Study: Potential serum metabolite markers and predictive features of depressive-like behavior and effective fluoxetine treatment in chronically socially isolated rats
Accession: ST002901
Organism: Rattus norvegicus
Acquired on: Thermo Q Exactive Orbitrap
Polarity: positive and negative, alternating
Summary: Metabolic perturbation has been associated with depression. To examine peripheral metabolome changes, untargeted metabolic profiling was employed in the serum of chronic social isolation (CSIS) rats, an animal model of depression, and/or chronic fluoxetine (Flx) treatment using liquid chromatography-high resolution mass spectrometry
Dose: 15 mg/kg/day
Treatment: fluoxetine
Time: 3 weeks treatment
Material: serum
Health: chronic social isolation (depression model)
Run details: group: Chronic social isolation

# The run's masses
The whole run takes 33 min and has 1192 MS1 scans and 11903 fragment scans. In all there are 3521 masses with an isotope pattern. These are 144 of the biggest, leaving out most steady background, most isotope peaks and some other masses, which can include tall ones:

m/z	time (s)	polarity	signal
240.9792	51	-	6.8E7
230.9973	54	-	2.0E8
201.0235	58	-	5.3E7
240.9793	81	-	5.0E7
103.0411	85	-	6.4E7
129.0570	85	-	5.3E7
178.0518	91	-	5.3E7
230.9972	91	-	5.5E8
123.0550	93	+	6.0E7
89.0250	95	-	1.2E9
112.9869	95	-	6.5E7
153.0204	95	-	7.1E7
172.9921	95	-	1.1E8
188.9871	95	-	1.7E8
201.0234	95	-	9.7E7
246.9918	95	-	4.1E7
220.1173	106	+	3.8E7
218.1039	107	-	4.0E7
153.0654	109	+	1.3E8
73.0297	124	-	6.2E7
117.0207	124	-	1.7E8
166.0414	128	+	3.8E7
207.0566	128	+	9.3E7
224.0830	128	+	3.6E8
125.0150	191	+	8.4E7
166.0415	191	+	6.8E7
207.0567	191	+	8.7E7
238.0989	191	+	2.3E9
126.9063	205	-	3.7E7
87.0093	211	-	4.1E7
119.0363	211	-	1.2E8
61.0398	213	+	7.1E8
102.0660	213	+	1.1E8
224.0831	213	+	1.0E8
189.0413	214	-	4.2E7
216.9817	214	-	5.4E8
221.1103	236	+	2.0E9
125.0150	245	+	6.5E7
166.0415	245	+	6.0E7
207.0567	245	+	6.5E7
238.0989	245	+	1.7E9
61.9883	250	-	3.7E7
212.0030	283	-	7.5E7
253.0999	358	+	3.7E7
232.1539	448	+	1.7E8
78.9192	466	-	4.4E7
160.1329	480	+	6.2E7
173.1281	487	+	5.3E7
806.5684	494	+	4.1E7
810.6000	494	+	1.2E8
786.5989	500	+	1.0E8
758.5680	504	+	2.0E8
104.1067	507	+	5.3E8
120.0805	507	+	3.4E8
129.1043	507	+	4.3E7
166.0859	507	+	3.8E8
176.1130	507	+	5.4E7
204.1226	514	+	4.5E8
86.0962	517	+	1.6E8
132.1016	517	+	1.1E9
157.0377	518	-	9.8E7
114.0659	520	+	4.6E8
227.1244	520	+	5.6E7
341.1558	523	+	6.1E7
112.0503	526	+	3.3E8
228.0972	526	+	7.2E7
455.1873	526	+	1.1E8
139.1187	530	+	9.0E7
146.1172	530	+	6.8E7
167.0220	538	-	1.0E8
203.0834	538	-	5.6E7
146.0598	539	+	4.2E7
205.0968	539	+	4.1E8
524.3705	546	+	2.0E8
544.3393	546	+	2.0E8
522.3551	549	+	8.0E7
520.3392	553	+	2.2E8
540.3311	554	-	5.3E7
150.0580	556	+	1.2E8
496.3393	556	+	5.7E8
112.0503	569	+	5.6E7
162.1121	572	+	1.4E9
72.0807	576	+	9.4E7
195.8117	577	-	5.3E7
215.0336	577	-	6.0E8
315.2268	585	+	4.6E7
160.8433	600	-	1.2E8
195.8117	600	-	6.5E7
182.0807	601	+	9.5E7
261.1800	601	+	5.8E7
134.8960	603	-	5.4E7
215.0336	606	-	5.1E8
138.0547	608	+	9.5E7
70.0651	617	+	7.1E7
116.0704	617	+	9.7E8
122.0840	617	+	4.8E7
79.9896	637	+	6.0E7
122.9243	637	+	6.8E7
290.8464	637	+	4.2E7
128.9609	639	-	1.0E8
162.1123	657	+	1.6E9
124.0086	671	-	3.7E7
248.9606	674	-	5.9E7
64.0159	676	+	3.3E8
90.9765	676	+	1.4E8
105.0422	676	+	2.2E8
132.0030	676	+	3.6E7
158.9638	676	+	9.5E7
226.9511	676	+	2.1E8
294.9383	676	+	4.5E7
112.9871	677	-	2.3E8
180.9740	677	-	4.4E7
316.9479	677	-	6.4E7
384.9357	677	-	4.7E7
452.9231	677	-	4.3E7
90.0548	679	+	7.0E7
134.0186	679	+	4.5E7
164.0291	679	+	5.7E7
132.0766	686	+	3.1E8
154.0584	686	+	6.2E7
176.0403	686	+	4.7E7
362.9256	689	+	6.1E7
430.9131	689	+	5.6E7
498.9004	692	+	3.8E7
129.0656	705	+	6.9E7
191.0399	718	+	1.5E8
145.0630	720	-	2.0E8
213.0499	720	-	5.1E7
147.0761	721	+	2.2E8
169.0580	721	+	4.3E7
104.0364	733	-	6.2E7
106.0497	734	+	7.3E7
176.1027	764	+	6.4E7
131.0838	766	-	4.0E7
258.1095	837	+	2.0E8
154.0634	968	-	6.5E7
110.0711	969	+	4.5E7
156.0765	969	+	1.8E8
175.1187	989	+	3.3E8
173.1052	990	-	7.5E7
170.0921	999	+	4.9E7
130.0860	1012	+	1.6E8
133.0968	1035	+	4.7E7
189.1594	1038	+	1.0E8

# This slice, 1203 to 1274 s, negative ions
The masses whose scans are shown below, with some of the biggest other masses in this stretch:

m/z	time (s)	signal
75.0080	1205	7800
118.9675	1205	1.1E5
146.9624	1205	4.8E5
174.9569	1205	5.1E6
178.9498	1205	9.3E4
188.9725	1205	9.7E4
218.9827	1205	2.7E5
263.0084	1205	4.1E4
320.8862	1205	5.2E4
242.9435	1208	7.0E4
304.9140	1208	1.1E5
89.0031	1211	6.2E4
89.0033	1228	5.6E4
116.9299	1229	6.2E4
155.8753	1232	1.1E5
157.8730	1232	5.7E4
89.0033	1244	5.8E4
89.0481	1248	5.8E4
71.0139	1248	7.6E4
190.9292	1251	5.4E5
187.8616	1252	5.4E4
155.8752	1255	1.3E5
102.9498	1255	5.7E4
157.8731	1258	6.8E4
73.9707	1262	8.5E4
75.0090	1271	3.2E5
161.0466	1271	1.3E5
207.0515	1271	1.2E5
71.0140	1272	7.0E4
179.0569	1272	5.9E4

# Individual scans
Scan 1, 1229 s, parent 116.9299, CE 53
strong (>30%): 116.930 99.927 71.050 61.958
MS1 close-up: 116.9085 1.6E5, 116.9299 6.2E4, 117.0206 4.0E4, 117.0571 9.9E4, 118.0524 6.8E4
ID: Reads as inorganic or metal-containing ion. This scan alone may not settle the call. The spectrum may be mixed.

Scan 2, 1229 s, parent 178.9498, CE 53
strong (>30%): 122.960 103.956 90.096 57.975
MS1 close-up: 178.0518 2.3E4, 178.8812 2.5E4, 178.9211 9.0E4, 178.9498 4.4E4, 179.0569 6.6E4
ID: Reads as inorganic or metal-containing ion. The spectrum may be mixed.

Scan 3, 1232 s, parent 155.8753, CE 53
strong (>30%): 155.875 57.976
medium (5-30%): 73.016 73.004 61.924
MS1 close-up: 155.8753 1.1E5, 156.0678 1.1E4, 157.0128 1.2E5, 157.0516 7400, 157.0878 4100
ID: Reads as inorganic or metal-containing ion.

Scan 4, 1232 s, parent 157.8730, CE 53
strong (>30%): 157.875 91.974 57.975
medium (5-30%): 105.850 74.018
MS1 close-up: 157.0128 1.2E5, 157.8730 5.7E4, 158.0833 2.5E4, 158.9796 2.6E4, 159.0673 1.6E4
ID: Reads as inorganic or metal-containing ion.

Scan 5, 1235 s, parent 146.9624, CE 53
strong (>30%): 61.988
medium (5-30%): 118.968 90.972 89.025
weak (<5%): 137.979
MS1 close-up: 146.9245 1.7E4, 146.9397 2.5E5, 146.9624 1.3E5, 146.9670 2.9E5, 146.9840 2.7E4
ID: No annotation. The spectrum may be mixed.

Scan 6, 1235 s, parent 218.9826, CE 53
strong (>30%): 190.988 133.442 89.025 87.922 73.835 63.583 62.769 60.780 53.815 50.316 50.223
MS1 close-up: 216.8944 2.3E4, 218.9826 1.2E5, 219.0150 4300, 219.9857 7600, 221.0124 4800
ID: Reads as inorganic or metal-containing ion. This scan alone may not settle the call.

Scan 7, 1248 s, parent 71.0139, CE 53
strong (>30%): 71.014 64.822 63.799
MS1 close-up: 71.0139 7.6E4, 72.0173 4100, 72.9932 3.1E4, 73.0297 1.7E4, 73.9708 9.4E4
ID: Ion formula probably C3H3O2-. Another ion of the same compound would help confirm this.

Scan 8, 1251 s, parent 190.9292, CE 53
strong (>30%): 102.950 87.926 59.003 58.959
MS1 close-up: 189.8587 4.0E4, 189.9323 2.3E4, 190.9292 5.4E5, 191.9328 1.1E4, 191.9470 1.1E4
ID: Reads as inorganic or metal-containing ion.

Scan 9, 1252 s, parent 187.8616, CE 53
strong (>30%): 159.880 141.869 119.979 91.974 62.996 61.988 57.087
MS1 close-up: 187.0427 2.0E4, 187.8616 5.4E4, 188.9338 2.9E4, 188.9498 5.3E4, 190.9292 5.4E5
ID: Reads as inorganic or metal-containing ion.

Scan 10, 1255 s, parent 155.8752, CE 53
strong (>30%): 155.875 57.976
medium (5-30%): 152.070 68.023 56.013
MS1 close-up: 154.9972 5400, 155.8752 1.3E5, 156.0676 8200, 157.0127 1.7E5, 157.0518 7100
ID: Reads as inorganic or metal-containing ion. This scan alone may not settle the call.

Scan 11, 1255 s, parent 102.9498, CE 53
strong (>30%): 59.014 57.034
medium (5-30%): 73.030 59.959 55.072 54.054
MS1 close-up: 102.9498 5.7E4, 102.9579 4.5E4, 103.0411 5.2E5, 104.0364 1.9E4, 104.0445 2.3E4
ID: Not annotated. The spectrum may be mixed.

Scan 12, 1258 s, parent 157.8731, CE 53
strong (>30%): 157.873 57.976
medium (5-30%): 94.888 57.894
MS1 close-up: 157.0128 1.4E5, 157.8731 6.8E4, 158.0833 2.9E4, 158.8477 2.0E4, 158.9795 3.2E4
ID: Reads as inorganic or metal-containing ion. This scan alone may not settle the call.

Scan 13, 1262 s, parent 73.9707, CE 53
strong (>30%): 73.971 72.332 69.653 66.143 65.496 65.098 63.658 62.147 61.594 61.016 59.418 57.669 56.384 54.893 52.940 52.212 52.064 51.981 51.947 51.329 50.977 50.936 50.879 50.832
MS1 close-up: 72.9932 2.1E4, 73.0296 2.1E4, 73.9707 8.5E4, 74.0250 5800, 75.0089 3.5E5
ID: Reads as inorganic or metal-containing ion.

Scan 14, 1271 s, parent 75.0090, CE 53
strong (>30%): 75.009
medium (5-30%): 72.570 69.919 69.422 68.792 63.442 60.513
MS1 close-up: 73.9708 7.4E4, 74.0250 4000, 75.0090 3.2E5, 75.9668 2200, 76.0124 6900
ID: Ion formula probably C2H3O3-. This scan alone may not settle the call.

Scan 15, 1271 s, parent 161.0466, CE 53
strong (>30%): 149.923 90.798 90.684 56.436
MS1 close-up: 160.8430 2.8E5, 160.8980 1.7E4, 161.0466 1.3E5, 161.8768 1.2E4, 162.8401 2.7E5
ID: Ion formula probably C7H5N4O-. This scan alone may not settle the call. Some main peaks are unassigned, so the spectrum may be mixed. The spectrum may be mixed.

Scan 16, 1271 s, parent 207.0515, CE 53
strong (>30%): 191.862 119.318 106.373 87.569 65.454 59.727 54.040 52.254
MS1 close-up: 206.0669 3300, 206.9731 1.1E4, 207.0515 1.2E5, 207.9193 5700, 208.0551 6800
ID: Ion formula probably C8H7N4O3-. Another ion of the same compound would help confirm this. Some main peaks are unassigned, so the spectrum may be mixed.

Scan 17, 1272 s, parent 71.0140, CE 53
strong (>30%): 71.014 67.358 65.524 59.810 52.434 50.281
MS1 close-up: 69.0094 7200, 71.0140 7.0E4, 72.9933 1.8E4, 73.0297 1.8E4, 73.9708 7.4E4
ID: Ion formula probably C3H3O2-. Another ion of the same compound would help confirm this. Some main peaks are unassigned, so the spectrum may be mixed.

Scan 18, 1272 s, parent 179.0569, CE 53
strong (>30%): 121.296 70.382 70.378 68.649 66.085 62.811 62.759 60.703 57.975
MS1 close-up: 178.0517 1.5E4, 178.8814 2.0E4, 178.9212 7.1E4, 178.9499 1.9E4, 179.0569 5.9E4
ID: Ion formula probably C7H7N4O2-. Another ion of the same compound would help confirm this. Some main peaks are unassigned, so the spectrum may be mixed. The spectrum may be mixed.

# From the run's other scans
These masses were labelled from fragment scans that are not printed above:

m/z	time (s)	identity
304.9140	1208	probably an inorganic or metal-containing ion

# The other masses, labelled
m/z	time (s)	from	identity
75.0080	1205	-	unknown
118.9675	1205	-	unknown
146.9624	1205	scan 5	unknown
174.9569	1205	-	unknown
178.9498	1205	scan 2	probably an inorganic or metal-containing ion
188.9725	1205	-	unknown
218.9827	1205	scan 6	probably an inorganic or metal-containing ion
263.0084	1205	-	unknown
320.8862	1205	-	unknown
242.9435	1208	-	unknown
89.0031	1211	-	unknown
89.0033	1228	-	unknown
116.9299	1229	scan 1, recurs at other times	probably an inorganic or metal-containing ion (perhaps background, or a peak's tail)
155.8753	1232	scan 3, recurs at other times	probably an inorganic or metal-containing ion (perhaps background, or a peak's tail)
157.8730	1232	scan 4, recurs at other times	probably an inorganic or metal-containing ion (perhaps background, or a peak's tail)
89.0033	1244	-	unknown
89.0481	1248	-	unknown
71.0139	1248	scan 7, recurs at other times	tentatively C3H3O2- (perhaps background, or a peak's tail)
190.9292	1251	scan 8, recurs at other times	probably an inorganic or metal-containing ion (perhaps background, or a peak's tail)
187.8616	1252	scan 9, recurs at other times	probably an inorganic or metal-containing ion (perhaps background, or a peak's tail)
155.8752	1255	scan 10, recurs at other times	probably an inorganic or metal-containing ion (perhaps background, or a peak's tail)
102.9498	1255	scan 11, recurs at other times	unknown (perhaps background, or a peak's tail)
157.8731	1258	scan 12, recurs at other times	probably an inorganic or metal-containing ion (perhaps background, or a peak's tail)
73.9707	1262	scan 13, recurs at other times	probably an inorganic or metal-containing ion (perhaps background, or a peak's tail)
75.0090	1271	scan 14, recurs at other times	tentatively C2H3O3- (perhaps background, or a peak's tail)
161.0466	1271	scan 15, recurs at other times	tentatively C7H5N4O- (the spectrum may be mixed) (perhaps background, or a peak's tail)
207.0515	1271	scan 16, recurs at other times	tentatively C8H7N4O3- (the spectrum may be mixed) (perhaps background, or a peak's tail)
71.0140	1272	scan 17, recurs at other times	tentatively C3H3O2- (the spectrum may be mixed) (perhaps background, or a peak's tail)
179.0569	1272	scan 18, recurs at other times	tentatively C7H7N4O2- (the spectrum may be mixed) (perhaps background, or a peak's tail)